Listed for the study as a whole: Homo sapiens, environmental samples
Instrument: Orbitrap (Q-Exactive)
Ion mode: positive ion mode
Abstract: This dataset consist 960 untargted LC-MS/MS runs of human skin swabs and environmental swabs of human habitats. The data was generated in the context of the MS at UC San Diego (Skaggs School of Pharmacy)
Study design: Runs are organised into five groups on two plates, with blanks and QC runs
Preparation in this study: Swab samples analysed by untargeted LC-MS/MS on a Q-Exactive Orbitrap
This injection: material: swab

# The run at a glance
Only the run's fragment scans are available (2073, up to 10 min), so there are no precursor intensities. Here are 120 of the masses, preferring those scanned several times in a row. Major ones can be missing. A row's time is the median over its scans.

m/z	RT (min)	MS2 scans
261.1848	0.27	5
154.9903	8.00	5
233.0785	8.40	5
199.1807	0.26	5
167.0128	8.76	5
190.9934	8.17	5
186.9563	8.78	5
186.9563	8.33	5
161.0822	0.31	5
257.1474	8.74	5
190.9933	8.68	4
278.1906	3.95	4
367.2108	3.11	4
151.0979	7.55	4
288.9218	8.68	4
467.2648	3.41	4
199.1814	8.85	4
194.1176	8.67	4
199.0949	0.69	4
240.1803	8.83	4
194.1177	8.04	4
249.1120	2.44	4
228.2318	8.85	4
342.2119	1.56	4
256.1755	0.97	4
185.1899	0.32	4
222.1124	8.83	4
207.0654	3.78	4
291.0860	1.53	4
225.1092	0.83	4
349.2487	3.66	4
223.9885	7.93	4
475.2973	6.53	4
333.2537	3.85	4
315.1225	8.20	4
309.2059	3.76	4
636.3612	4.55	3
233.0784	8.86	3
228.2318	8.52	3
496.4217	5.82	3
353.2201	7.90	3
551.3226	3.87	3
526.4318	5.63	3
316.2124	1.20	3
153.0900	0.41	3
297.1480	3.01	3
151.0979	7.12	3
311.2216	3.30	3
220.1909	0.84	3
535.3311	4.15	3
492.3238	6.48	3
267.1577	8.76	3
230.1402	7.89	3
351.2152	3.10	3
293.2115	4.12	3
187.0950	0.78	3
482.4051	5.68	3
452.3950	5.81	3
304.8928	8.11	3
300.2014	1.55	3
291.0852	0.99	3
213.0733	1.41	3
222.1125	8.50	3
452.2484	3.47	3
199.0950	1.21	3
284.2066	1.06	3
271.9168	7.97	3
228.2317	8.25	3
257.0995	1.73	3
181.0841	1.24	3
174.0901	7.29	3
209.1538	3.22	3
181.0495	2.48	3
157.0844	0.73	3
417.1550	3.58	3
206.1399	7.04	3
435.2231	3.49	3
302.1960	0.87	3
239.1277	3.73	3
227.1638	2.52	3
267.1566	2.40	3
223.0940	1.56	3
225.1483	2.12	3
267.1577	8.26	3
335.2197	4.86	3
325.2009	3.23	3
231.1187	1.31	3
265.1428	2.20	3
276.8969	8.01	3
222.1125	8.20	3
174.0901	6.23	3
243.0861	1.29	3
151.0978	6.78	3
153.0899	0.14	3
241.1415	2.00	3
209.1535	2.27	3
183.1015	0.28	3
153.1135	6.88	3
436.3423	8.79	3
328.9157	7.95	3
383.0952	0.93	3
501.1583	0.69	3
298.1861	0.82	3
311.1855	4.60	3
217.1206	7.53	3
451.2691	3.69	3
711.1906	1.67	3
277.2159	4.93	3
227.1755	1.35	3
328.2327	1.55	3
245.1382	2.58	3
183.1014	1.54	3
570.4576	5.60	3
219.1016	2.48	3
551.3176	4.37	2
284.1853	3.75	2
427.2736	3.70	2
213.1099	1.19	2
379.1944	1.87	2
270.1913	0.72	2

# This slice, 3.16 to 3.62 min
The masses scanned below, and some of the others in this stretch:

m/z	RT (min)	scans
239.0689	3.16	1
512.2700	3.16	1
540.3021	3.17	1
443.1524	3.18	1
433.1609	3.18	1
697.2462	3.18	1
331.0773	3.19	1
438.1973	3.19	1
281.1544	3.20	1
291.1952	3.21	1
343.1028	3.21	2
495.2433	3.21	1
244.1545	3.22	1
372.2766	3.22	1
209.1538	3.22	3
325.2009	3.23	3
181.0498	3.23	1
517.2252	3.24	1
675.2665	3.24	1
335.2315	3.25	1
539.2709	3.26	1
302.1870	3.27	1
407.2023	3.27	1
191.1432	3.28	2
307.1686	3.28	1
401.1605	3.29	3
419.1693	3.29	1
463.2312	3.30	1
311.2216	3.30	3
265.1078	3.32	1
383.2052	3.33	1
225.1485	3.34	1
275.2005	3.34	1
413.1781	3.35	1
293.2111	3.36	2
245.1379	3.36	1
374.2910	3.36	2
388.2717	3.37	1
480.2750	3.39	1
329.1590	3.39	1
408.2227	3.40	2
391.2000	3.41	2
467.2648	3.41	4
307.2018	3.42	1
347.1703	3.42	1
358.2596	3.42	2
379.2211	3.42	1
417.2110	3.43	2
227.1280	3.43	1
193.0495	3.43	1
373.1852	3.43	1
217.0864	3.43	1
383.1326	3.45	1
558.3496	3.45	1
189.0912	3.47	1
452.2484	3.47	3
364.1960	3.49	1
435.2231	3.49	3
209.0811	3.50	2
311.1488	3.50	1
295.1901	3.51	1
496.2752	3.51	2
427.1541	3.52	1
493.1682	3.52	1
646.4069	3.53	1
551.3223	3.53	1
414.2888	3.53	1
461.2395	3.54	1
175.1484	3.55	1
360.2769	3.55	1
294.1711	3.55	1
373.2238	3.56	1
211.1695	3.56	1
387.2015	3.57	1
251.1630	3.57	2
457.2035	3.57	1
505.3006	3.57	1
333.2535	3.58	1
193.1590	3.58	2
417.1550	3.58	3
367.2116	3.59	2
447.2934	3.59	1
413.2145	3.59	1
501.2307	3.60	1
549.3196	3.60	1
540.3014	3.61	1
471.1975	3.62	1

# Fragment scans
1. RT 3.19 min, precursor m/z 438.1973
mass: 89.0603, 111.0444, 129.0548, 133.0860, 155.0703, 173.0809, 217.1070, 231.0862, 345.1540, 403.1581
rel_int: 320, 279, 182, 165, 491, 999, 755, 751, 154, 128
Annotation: Low-mass fragments fit 129.0548 C6H9O3+, 111.0444 C6H7O2+, 89.0603 C4H9O2+.

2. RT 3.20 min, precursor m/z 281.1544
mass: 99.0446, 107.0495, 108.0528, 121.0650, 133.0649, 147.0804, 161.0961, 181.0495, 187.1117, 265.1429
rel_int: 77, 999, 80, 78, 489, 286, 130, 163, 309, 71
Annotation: Ion formula C19H21O2+; adduct and structure open. (p = 0.98).
Peaks:
m/z 187.1117 C13H15O+ (C6H6O lost)
m/z 161.0961 C11H13O+
m/z 147.0804 C10H11O+
m/z 133.0649 C9H9O+
m/z 121.0650 C8H9O+
m/z 107.0495 C7H7O+
m/z 99.0446 C5H7O2+

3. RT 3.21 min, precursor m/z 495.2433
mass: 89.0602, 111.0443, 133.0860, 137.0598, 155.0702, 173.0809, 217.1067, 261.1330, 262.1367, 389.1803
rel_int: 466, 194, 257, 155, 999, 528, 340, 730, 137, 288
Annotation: Tentative composition C22H39O12+. This ion alone may not settle the call. (p = 0.73).
Peaks:
m/z 389.1803 C18H29O9+
m/z 261.1330 C12H21O6+
m/z 217.1067 C10H17O5+
m/z 173.0809 C8H13O4+
m/z 155.0702 C8H11O3+
m/z 137.0598 C8H9O2+
m/z 111.0443 C6H7O2+
m/z 89.0602 C4H9O2+

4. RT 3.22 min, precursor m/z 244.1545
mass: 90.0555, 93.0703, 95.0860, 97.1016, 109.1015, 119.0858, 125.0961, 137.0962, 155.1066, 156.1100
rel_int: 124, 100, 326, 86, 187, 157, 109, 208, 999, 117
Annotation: Ion formula C12H22NO4+; adduct and structure open. (p = 1.00).
Peaks:
m/z 155.1066 C9H15O2+ (C3H7NO2 lost)
m/z 137.0962 C9H13O+
m/z 125.0961 C8H13O+
m/z 119.0858 C9H11+
m/z 109.1015 C8H13+
m/z 97.1016 C7H13+
m/z 95.0860 C7H11+
m/z 93.0703 C7H9+
m/z 90.0555 C3H8NO2+

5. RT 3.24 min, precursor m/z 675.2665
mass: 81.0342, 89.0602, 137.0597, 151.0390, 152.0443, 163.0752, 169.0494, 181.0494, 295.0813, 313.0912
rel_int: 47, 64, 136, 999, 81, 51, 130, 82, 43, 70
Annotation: [M+H]+ of C34H42O14; a weak lead is COc1cc(CC(CO)C(CO)Cc2ccc(OC3OC(COC(=O)c4ccc(O)c(OC)c4)C(O)C(O)C3O)c(OC)c2)ccc1O or something close to it. (p = 0.52). Class: Lignan glycosides.
Ranked candidates for C34H42O14 [M+H]+:
COc1cc(CC(CO)C(CO)Cc2ccc(OC3OC(COC(=O)c4ccc(O)c(OC)c4)C(O)C(O)C3O)c(OC)c2)ccc1O (41%)
other (59%)
Peaks:
m/z 313.0912 C14H17O8+
m/z 295.0813 C14H15O7+
m/z 181.0494 C9H9O4+
m/z 169.0494 C8H9O4+
m/z 163.0752 C10H11O2+
m/z 151.0390 C8H7O3+
m/z 137.0597 C8H9O2+
m/z 89.0602 C4H9O2+
m/z 81.0342 C5H5O+

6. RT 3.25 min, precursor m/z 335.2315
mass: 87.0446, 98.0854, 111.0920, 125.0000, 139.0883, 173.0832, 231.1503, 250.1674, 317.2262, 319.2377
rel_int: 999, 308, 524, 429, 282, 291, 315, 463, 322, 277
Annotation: Low-mass fragments fit 111.0920 C6H11N2+, 87.0446 C4H7O2+. Tentative formulas, best first: C19H31N2O3+ 0.09.

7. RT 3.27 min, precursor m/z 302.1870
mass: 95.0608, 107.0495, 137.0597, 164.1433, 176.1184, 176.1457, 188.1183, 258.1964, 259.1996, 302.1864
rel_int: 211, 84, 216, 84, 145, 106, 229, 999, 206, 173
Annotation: Mass differences fit CO2 to 258.1964. Tentative formulas, best first: C17H24N3O2+ 0.64. Top candidate: [M+H]+ of C17H23N3O2. Under C17H24N3O2+: fragment formulas: 258.1964 C16H24N3+, 188.1183 C11H14N3+, 176.1184 C10H14N3+, 164.1433 C11H18N+, 137.0597 C8H9O2+, 107.0495 C7H7O+, 95.0608 C5H7N2+.

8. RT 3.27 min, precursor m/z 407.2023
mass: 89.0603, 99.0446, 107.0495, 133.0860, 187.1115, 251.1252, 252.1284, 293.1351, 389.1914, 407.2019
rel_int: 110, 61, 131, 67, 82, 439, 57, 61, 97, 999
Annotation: Likely formula C20H32O7 ([M+Na]+, ion C20H32NaO7+). A better scan would help confirm this. (p = 0.82).
Peaks:
m/z 407.2019 C20H32NaO7+ precursor
m/z 293.1351 C14H22NaO5+
m/z 251.1252 C12H20NaO4+
m/z 187.1115 C13H15O+
m/z 107.0495 C7H7O+
m/z 99.0446 C5H7O2+
m/z 89.0603 C4H9O2+

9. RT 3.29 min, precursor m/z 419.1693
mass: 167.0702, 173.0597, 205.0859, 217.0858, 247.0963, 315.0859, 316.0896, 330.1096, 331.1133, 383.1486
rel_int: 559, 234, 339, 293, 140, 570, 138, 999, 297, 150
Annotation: [M+H]+ of C22H26O8; probably syringaresinol, COc1cc(C2OCC3C(c4cc(OC)c(O)c(OC)c4)OCC23)cc(OC)c1O or a near isomer. (p = 0.80).
Ranked candidates for C22H26O8 [M+H]+:
syringaresinol, COc1cc(C2OCC3C(c4cc(OC)c(O)c(OC)c4)OCC23)cc(OC)c1O (33%)
other (67%)
Peaks:
m/z 383.1486 C22H23O6+ (2 H2O lost)
m/z 330.1096 C18H18O6+•
m/z 315.0859 C17H15O6+
m/z 247.0963 C14H15O4+
m/z 217.0858 C13H13O3+
m/z 205.0859 C12H13O3+
m/z 173.0597 C11H9O2+
m/z 167.0702 C9H11O3+

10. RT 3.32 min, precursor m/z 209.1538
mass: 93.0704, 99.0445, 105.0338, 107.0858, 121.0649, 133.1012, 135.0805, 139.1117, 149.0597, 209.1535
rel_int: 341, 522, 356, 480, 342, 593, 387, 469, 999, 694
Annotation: Likely formula C13H20O2 ([M+H]+, ion C13H21O2+). (p = 0.84).
Ranked candidates for C13H20O2 [M+H]+:
CC(=O)C=CC12OC1(C)CCCC2(C)C (8%)
hydroxy-beta-ionone, CC(=O)C=CC1=C(C)CC(O)CC1(C)C (6%)
other (86%)
Peaks:
m/z 209.1535 C13H21O2+ precursor
m/z 139.1117 C9H15O+ (C4H6O lost)
m/z 135.0805 C9H11O+ (C4H10O lost)
m/z 121.0649 C8H9O+ (C5H12O lost)
m/z 107.0858 C8H11+
m/z 105.0338 C7H5O+
m/z 99.0445 C5H7O2+
m/z 93.0704 C7H9+

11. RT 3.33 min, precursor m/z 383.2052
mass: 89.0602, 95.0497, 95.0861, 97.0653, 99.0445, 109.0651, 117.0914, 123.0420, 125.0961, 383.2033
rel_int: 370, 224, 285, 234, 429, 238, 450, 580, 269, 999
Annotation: Low-mass fragments fit 117.0914 C6H13O2+, 109.0651 C7H9O+, 99.0445 C5H7O2+, 97.0653 C6H9O+, 95.0861 C7H11+, 95.0497 C6H7O+, 89.0602 C4H9O2+.

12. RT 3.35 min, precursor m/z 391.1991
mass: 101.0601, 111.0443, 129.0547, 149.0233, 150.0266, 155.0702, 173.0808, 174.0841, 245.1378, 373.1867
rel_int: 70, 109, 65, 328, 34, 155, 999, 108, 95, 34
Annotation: Low-mass fragments fit 111.0443 C6H7O2+, 101.0601 C5H9O2+.

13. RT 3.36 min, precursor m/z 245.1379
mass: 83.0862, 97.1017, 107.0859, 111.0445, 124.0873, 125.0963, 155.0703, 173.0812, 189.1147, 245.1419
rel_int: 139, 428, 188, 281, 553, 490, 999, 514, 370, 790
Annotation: Mass differences fit C6H10O5 to 83.0862. Low-mass fragments fit 125.0963 C8H13O+, 111.0445 C6H7O2+, 107.0859 C8H11+, 97.1017 C7H13+, 83.0862 C6H11+.

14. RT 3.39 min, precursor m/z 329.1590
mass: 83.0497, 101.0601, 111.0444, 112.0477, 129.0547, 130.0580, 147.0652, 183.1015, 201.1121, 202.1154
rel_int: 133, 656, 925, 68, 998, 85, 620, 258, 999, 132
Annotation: Ion formula C16H25O7+; adduct and structure open. (p = 0.99).
Ranked candidates for C16H26O8 [M+H-H2O]+:
6-[4-(5-carboxypentanoyloxy)butoxy]-6-oxohexanoic acid, O=C(O)CCCCC(=O)OCCCCOC(=O)CCCCC(=O)O (31%)
6-[3-(5-carboxypentanoyloxy)butoxy]-6-oxohexanoic acid, CC(CCOC(=O)CCCCC(=O)O)OC(=O)CCCCC(=O)O (12%)
CC(COC(=O)CCCCC(=O)O)COC(=O)CCCCC(=O)O (12%)
other (45%)
Peaks:
m/z 201.1121 C10H17O4+
m/z 183.1015 C10H15O3+
m/z 147.0652 C6H11O4+
m/z 129.0547 C6H9O3+
m/z 111.0444 C6H7O2+
m/z 101.0601 C5H9O2+
m/z 83.0497 C5H7O+

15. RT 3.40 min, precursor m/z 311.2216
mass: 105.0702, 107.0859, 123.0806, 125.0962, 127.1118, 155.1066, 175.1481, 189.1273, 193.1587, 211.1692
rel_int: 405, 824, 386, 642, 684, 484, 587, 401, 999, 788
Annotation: Ion formula C18H31O4+; adduct and structure open. (p = 1.00).
Peaks:
m/z 211.1692 C13H23O2+
m/z 193.1587 C13H21O+
m/z 175.1481 C13H19+
m/z 155.1066 C9H15O2+
m/z 127.1118 C8H15O+
m/z 125.0962 C8H13O+
m/z 123.0806 C8H11O+
m/z 107.0859 C8H11+
m/z 105.0702 C8H9+

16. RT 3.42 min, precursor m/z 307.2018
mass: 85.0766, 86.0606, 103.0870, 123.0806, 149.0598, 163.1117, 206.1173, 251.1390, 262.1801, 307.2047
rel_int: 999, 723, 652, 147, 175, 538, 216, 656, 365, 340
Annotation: Mass differences fit CH3NO to 262.1801, C4H8 to 251.1390. Tentative formulas, best first: C17H27N2O3+ 0.63. Top candidate: [M+H]+ of C17H26N2O3. Under C17H27N2O3+: assigned ions: 262.1801 C16H24NO2+, 251.1390 C13H19N2O3+, 206.1173 C12H16NO2+, 163.1117 C11H15O+, 149.0598 C9H9O2+, 123.0806 C8H11O+, 103.0870 C4H11N2O+, 86.0606 C4H8NO+, 85.0766 C4H9N2+.

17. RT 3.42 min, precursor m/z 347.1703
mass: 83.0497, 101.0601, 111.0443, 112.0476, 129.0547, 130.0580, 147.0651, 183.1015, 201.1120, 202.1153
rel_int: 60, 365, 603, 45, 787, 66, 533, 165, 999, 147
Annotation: Likely formula C16H26O8 ([M+H]+, ion C16H27O8+). (p = 0.91).
Ranked candidates for C16H26O8 [M+H]+:
6-[4-(5-carboxypentanoyloxy)butoxy]-6-oxohexanoic acid, O=C(O)CCCCC(=O)OCCCCOC(=O)CCCCC(=O)O (46%)
6-[3-(5-carboxypentanoyloxy)butoxy]-6-oxohexanoic acid, CC(CCOC(=O)CCCCC(=O)O)OC(=O)CCCCC(=O)O (15%)
CC(COC(=O)CCCCC(=O)O)COC(=O)CCCCC(=O)O (5%)
other (34%)
Peaks:
m/z 201.1120 C10H17O4+
m/z 183.1015 C10H15O3+
m/z 147.0651 C6H11O4+
m/z 129.0547 C6H9O3+
m/z 111.0443 C6H7O2+
m/z 101.0601 C5H9O2+
m/z 83.0497 C5H7O+

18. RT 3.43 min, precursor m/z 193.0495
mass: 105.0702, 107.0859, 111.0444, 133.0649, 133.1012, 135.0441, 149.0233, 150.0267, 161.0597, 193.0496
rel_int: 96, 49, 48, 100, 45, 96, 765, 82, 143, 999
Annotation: Ion formula C10H9O4+; adduct and structure open. (p = 1.00).
Ranked candidates for C10H8O4 [M+H]+:
3,4-dihydro-2,5-benzodioxocine-1,6-dione, O=C1OCCOC(=O)c2ccccc21 (7%)
3,6-dioxabicyclo[6.2.2]dodeca-1(10),8,11-triene-2,7-dione, O=C1OCCOC(=O)c2ccc1cc2 (3%)
other (90%)
Peaks:
m/z 193.0496 C10H9O4+ precursor
m/z 149.0233 C8H5O3+ (C2H4O lost)
m/z 135.0441 C8H7O2+ (C2H2O2 lost)
m/z 111.0444 C6H7O2+ (C4H2O2 lost)
m/z 105.0702 C8H9+ (C2O4 lost)

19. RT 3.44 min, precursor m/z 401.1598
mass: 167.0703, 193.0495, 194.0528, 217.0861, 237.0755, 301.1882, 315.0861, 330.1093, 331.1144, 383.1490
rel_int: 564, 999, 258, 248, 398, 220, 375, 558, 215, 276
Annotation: Ion formula C22H25O7+; adduct and structure open. (p = 1.00).
Peaks:
m/z 383.1490 C22H23O6+ (H2O lost)
m/z 330.1093 C18H18O6+•
m/z 315.0861 C17H15O6+ (C5H10O lost)
m/z 237.0755 C12H13O5+
m/z 217.0861 C13H13O3+
m/z 193.0495 C10H9O4+
m/z 167.0703 C9H11O3+

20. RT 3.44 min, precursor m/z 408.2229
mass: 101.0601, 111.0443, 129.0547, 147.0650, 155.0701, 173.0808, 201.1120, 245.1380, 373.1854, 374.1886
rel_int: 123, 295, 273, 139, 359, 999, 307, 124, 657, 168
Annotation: Likely formula C18H30O9 ([M+NH4]+, ion C18H34NO9+). (p = 0.98).
Ranked candidates for C18H30O9 [M+NH4]+:
O=C(O)CCCCC(=O)OCCCCOC(=O)CCCCC(=O)OCCO (in silico) (13%)
other (87%)
Peaks:
m/z 373.1854 C18H29O8+ (H2O + NH3 lost)
m/z 245.1380 C12H21O5+
m/z 201.1120 C10H17O4+
m/z 173.0808 C8H13O4+
m/z 155.0701 C8H11O3+
m/z 147.0650 C6H11O4+
m/z 129.0547 C6H9O3+
m/z 111.0443 C6H7O2+
m/z 101.0601 C5H9O2+

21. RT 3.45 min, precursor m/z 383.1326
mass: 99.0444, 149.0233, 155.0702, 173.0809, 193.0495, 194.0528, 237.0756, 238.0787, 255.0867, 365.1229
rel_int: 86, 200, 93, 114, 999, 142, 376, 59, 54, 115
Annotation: Likely formula C18H22O9 ([M+H]+, ion C18H23O9+). (p = 0.84).
Peaks:
m/z 365.1229 C18H21O8+ (H2O lost)
m/z 255.0867 C12H15O6+
m/z 237.0756 C12H13O5+
m/z 193.0495 C10H9O4+
m/z 173.0809 C8H13O4+
m/z 155.0702 C8H11O3+
m/z 149.0233 C8H5O3+
m/z 99.0444 C5H7O2+

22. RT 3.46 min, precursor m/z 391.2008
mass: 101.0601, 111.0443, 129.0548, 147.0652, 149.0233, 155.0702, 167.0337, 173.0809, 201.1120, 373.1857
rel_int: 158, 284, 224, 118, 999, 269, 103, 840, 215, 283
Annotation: Low-mass fragments fit 129.0548 C6H9O3+, 111.0443 C6H7O2+, 101.0601 C5H9O2+. Tentative formulas, best first: C16H31N4O5S+ 0.08.

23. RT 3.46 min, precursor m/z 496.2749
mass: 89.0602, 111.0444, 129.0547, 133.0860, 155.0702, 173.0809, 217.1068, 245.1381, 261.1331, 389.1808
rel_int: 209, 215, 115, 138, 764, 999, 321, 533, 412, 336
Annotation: Likely formula C22H38O11 ([M+NH4]+, ion C22H42NO11+). (p = 0.97).
Peaks:
m/z 261.1331 C12H21O6+
m/z 245.1381 C12H21O5+
m/z 217.1068 C10H17O5+
m/z 173.0809 C8H13O4+
m/z 155.0702 C8H11O3+
m/z 129.0547 C6H9O3+
m/z 111.0444 C6H7O2+
m/z 89.0602 C4H9O2+

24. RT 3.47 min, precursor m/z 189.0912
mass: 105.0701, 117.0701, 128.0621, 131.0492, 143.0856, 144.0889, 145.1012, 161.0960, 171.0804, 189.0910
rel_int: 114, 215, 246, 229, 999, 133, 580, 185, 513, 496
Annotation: Ion formula C12H13O2+; adduct and structure open. (p = 1.00).
Peaks:
m/z 189.0910 C12H13O2+ precursor
m/z 171.0804 C12H11O+ (H2O lost)
m/z 161.0960 C11H13O+ (CO lost)
m/z 145.1012 C11H13+ (CO2 lost)
m/z 143.0856 C11H11+ (CH2O2 lost)
m/z 131.0492 C9H7O+ (C3H6O lost)
m/z 128.0621 C10H8+•
m/z 117.0701 C9H9+ (C3H4O2 lost)
m/z 105.0701 C8H9+ (C4H4O2 lost)

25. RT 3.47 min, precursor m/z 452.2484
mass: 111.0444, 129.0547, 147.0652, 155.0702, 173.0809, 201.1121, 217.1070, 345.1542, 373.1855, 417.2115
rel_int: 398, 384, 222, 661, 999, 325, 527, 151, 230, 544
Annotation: Likely formula C20H34O10 ([M+NH4]+, ion C20H38NO10+). (p = 0.97). Class: Carboxylic acids and derivatives.
Peaks:
m/z 417.2115 C20H33O9+ (H2O + NH3 lost)
m/z 373.1855 C18H29O8+
m/z 217.1070 C10H17O5+
m/z 201.1121 C10H17O4+
m/z 173.0809 C8H13O4+
m/z 155.0702 C8H11O3+
m/z 147.0652 C6H11O4+
m/z 129.0547 C6H9O3+
m/z 111.0444 C6H7O2+

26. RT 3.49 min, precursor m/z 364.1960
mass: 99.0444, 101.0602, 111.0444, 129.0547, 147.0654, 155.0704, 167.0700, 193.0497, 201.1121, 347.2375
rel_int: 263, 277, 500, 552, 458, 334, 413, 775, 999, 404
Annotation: Appears at about the same time as scan 17, and the two masses fit one molecule, C16H26O8, as [M+H]+ there and [M+NH4]+ here. That would make the ion C16H30NO8+.
Peaks:
m/z 201.1121 C10H17O4+
m/z 193.0497 C10H9O4+
m/z 167.0700 C9H11O3+
m/z 155.0704 C8H11O3+
m/z 147.0654 C6H11O4+
m/z 129.0547 C6H9O3+
m/z 111.0444 C6H7O2+
m/z 101.0602 C5H9O2+
m/z 99.0444 C5H7O2+

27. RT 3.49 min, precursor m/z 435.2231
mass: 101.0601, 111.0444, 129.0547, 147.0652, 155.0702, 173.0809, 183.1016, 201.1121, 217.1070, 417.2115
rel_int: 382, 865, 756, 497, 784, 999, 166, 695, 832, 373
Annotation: Comes out with scan 25, and together they fit one molecule, C20H34O10, as [M+NH4]+ there and [M+H]+ here. The ion is then C20H35O10+.
Peaks:
m/z 417.2115 C20H33O9+ (H2O lost)
m/z 217.1070 C10H17O5+
m/z 201.1121 C10H17O4+
m/z 183.1016 C10H15O3+
m/z 173.0809 C8H13O4+
m/z 155.0702 C8H11O3+
m/z 147.0652 C6H11O4+
m/z 129.0547 C6H9O3+
m/z 111.0444 C6H7O2+
m/z 101.0601 C5H9O2+

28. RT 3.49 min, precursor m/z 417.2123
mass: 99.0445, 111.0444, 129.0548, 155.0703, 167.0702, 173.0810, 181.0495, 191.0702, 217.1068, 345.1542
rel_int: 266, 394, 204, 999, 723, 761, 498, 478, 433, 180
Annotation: Appears at about the same time as scan 25, and the two masses fit one molecule, C20H34O10, as [M+NH4]+ there and [M+H-H2O]+ here. The ion is then C20H33O9+.
Peaks:
m/z 345.1542 C16H25O8+ (C4H8O lost)
m/z 217.1068 C10H17O5+
m/z 191.0702 C11H11O3+
m/z 181.0495 C9H9O4+
m/z 173.0810 C8H13O4+
m/z 167.0702 C9H11O3+
m/z 155.0703 C8H11O3+
m/z 129.0548 C6H9O3+
m/z 111.0444 C6H7O2+
m/z 99.0445 C5H7O2+

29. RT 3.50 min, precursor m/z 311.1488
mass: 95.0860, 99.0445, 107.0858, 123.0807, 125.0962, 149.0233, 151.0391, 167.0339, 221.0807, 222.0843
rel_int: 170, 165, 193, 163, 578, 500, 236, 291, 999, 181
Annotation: Likely formula C16H22O6 ([M+H]+, ion C16H23O6+). (p = 0.92).
Ranked candidates for C16H22O6 [M+H]+:
bis(3-hydroxybutan-2-yl) benzene-1,4-dicarboxylate, CC(O)C(C)OC(=O)c1ccc(C(=O)OC(C)C(C)O)cc1 (7%)
bis(2-hydroxybutyl) benzene-1,4-dicarboxylate, CCC(O)COC(=O)c1ccc(C(=O)OCC(O)CC)cc1 (7%)
bis(4-hydroxybutyl) benzene-1,4-dicarboxylate, O=C(OCCCCO)c1ccc(C(=O)OCCCCO)cc1 (5%)
other (81%)
Peaks:
m/z 221.0807 C12H13O4+ (C4H10O2 lost)
m/z 167.0339 C8H7O4+
m/z 151.0391 C8H7O3+
m/z 149.0233 C8H5O3+
m/z 125.0962 C8H13O+
m/z 123.0807 C8H11O+
m/z 107.0858 C8H11+
m/z 99.0445 C5H7O2+
m/z 95.0860 C7H11+

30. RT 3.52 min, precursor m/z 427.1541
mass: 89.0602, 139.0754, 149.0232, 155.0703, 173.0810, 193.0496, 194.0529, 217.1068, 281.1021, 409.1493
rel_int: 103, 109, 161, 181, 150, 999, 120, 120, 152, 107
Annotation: Low-mass fragments fit 89.0602 C4H9O2+. Tentative formulas, best first: C19H27N2O7S+ 0.13.

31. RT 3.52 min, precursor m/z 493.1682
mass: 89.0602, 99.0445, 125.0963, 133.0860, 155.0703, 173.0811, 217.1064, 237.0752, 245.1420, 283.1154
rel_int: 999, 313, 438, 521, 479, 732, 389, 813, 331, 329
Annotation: Low-mass fragments fit 125.0963 C8H13O+, 99.0445 C5H7O2+, 89.0602 C4H9O2+. Tentative formulas, best first: C19H29N2O13+ 0.12.

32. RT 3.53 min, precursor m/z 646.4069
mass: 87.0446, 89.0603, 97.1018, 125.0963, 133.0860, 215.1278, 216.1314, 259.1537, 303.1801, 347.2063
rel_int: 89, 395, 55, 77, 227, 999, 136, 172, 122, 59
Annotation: Low-mass fragments fit 125.0963 C8H13O+, 97.1018 C7H13+, 89.0603 C4H9O2+, 87.0446 C4H7O2+.

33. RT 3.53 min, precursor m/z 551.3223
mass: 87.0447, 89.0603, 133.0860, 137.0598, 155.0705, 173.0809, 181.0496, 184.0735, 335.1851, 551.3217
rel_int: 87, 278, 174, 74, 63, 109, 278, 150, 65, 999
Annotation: The ion is best explained as C30H47O9+.
Peaks:
m/z 551.3217 C30H47O9+ precursor
m/z 335.1851 C19H27O5+
m/z 181.0496 C9H9O4+
m/z 173.0809 C8H13O4+
m/z 155.0705 C8H11O3+
m/z 137.0598 C8H9O2+
m/z 89.0603 C4H9O2+
m/z 87.0447 C4H7O2+

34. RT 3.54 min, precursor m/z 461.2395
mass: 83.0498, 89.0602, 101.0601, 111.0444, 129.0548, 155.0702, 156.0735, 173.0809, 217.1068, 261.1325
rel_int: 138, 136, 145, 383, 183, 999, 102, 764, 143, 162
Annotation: Appears at about the same time as scan 23, and the two masses fit one molecule, C22H38O11, as [M+NH4]+ there and [M+H-H2O]+ here. Going by this scan only: Low-mass fragments fit 129.0548 C6H9O3+, 111.0444 C6H7O2+, 101.0601 C5H9O2+, 89.0602 C4H9O2+, 83.0498 C5H7O+. Tentative formulas, best first: C22H37O10+ 0.49.

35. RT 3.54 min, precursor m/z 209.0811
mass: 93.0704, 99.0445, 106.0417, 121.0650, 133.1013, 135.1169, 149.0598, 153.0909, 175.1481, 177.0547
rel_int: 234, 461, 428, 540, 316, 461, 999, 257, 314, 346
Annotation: Ion formula C11H13O4+; adduct and structure open. (p = 1.00).
Peaks:
m/z 177.0547 C10H9O3+ (CH4O lost)
m/z 153.0909 C9H13O2+ (C2O2 lost)
m/z 149.0598 C9H9O2+ (C2H4O2 lost)
m/z 121.0650 C8H9O+ (C3H4O3 lost)
m/z 106.0417 C7H6O+•
m/z 99.0445 C5H7O2+
m/z 93.0704 C7H9+

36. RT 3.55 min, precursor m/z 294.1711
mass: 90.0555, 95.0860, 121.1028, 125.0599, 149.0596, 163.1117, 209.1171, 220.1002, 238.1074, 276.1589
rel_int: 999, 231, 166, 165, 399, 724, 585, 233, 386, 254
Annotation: Tentative formulas, best first: C16H24NO4+ 0.69. Top candidate: [M+H]+ of C16H23NO4. Under C16H24NO4+: assigned product ions: 276.1589 C16H22NO3+, 238.1074 C12H16NO4+, 209.1171 C12H17O3+, 163.1117 C11H15O+, 149.0596 C9H9O2+, 125.0599 C7H9O2+, 95.0860 C7H11+, 90.0555 C3H8NO2+.

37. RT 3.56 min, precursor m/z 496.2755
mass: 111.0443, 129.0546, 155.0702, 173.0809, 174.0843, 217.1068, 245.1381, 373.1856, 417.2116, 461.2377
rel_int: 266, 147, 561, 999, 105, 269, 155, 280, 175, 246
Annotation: Likely formula C22H38O11 ([M+NH4]+, ion C22H42NO11+). (p = 0.96). Class: Carboxylic acids and derivatives.
Peaks:
m/z 461.2377 C22H37O10+ (H2O + NH3 lost)
m/z 417.2116 C20H33O9+
m/z 245.1381 C12H21O5+
m/z 217.1068 C10H17O5+
m/z 173.0809 C8H13O4+
m/z 155.0702 C8H11O3+
m/z 129.0546 C6H9O3+
m/z 111.0443 C6H7O2+

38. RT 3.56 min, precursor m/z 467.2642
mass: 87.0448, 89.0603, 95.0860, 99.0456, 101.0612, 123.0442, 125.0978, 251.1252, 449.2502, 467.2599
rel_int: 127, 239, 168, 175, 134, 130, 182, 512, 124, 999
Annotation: Low-mass fragments fit 123.0442 C7H7O2+, 95.0860 C7H11+, 89.0603 C4H9O2+, 87.0448 C4H7O2+.

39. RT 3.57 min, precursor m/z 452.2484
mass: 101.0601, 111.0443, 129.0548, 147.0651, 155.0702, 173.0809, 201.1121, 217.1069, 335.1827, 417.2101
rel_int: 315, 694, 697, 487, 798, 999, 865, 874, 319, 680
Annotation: Ion formula C20H38NO10+; adduct and structure open. (p = 0.99). Class: Carboxylic acids and derivatives.
Peaks:
m/z 217.1069 C10H17O5+
m/z 201.1121 C10H17O4+
m/z 173.0809 C8H13O4+
m/z 155.0702 C8H11O3+
m/z 147.0651 C6H11O4+
m/z 129.0548 C6H9O3+
m/z 111.0443 C6H7O2+
m/z 101.0601 C5H9O2+

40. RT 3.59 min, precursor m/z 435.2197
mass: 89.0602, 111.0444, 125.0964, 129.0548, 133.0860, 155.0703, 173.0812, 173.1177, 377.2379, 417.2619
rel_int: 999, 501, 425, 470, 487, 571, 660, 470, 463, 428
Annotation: Appears at about the same time as scan 25, and the two masses fit one molecule, C20H34O10, as [M+NH4]+ there and [M+H]+ here. That would make the ion C20H35O10+.
Peaks:
m/z 173.1177 C9H17O3+
m/z 173.0812 C8H13O4+
m/z 155.0703 C8H11O3+
m/z 129.0548 C6H9O3+
m/z 125.0964 C8H13O+
m/z 111.0444 C6H7O2+
m/z 89.0602 C4H9O2+

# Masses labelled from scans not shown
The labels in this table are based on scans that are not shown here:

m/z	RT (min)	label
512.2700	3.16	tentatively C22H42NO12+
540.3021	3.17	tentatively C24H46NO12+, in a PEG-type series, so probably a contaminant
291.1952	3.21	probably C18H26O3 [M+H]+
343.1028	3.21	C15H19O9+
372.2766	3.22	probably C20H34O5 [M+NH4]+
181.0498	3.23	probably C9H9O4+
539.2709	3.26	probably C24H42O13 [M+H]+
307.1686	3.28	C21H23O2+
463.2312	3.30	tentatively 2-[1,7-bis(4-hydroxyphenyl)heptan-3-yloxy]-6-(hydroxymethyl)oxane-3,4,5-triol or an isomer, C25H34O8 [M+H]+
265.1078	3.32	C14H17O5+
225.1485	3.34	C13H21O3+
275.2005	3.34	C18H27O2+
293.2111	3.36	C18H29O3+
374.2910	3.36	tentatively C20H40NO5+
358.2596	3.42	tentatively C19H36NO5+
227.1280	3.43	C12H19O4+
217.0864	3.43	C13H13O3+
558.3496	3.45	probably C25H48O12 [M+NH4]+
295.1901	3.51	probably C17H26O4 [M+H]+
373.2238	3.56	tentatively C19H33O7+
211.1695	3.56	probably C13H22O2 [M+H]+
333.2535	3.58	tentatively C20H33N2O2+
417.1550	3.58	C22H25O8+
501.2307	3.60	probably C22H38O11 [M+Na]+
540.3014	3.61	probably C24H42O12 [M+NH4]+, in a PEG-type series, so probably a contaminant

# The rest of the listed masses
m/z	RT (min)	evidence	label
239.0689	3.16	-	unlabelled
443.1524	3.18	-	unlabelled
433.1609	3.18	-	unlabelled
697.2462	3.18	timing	probably [M+Na]+ of the molecule that gives 675.2665 (C34H42O14)
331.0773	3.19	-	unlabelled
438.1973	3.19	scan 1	unlabelled
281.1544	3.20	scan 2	C19H21O2+
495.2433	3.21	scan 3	tentatively C22H39O12+
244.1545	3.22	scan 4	C12H22NO4+
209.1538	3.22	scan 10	probably C13H20O2 [M+H]+
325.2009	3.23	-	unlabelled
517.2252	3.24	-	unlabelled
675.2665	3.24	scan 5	tentatively COc1cc(CC(CO)C(CO)Cc2ccc(OC3OC(COC(=O)c4ccc(O)c(OC)c4)C(O)C(O)C3O)c(OC)c2)ccc1O or an isomer, C34H42O14 [M+H]+
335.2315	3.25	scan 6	unlabelled
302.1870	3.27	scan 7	unlabelled
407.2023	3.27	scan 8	probably C20H32O7 [M+Na]+
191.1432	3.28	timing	probably [M+H-H2O]+ of the molecule that gives 209.1538 (C13H20O2)
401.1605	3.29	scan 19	C22H25O7+
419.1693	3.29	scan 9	likely syringaresinol or an isomer, C22H26O8 [M+H]+
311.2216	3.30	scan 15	C18H31O4+
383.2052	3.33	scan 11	unlabelled
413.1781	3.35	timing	probably [M+Na]+ of the molecule that gives 408.2227 (C18H30O9), in a PEG-type series, so probably a contaminant
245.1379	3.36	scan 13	unlabelled
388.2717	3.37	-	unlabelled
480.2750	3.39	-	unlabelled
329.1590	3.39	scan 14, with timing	probably [M+H-H2O]+ of the molecule that gives 347.1703 (C16H26O8)
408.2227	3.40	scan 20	probably C18H30O9 [M+NH4]+, in a PEG-type series, so probably a contaminant
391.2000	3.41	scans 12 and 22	unlabelled
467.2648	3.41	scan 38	unlabelled
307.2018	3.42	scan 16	unlabelled
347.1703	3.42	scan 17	probably C16H26O8 [M+H]+
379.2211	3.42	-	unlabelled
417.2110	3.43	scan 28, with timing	probably [M+H-H2O]+ of the molecule that gives 435.2231 (C20H34O10)
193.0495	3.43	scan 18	C10H9O4+
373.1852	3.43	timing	probably [M+H-H2O]+ of the molecule that gives 408.2227 (C18H30O9), in a PEG-type series, so probably a contaminant
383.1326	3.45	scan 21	probably C18H22O9 [M+H]+
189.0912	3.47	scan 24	C12H13O2+
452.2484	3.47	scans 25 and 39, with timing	probably [M+NH4]+ of the molecule that gives 435.2231 (C20H34O10)
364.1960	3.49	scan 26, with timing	probably [M+NH4]+ of the molecule that gives 347.1703 (C16H26O8)
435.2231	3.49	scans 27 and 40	probably C20H34O10 [M+H]+
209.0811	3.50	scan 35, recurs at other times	C11H13O4+ (perhaps background, or a peak's tail)
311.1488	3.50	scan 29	probably C16H22O6 [M+H]+
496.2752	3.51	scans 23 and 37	probably C22H38O11 [M+NH4]+, in a PEG-type series, so probably a contaminant
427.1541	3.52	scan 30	unlabelled
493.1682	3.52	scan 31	unlabelled
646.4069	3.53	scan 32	unlabelled
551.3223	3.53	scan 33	C30H47O9+
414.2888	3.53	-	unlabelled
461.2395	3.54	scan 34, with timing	probably [M+H-H2O]+ of the molecule that gives 496.2752 (C22H38O11), in a PEG-type series, so probably a contaminant
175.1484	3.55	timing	probably [M+H-2H2O]+ of the molecule that gives 211.1695 (C13H22O2)
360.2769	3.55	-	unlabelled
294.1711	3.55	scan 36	unlabelled
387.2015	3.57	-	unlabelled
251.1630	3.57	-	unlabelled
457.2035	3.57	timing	probably [M+Na]+ of the molecule that gives 435.2231 (C20H34O10)
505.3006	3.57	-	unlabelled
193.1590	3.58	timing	probably [M+H-H2O]+ of the molecule that gives 211.1695 (C13H22O2)
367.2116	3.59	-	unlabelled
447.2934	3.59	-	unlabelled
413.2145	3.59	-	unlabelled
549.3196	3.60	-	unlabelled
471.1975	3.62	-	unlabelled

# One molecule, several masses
- At 3.22 min, 2 masses probably come from one molecule, C13H20O2: 209.1538 [M+H]+ and 191.1432 [M+H-H2O]+.
- At 3.24 min, 2 masses probably come from one molecule, tentatively COc1cc(CC(CO)C(CO)Cc2ccc(OC3OC(COC(=O)c4ccc(O)c(OC)c4)C(O)C(O)C3O)c(OC)c2)ccc1O or an isomer (C34H42O14): 675.2665 [M+H]+ and 697.2462 [M+Na]+.
- At 3.40 min, 3 masses probably come from one molecule, C18H30O9, in a PEG-type series, so probably a contaminant: 408.2227 [M+NH4]+, 413.1781 [M+Na]+ and 373.1852 [M+H-H2O]+.
- At 3.42 min, 3 masses probably come from one molecule, C16H26O8: 347.1703 [M+H]+, 364.1960 [M+NH4]+ and 329.1590 [M+H-H2O]+.
- At 3.49 min, 4 masses probably come from one molecule, C20H34O10: 435.2231 [M+H]+, 457.2035 [M+Na]+, 452.2484 [M+NH4]+ and 417.2110 [M+H-H2O]+.
- At 3.51 min, 2 masses probably come from one molecule, C22H38O11, in a PEG-type series, so probably a contaminant: 496.2752 [M+NH4]+ and 461.2395 [M+H-H2O]+.
- At 3.56 min, 3 masses probably come from one molecule, C13H22O2: 211.1695 [M+H]+, 193.1590 [M+H-H2O]+ and 175.1484 [M+H-2H2O]+.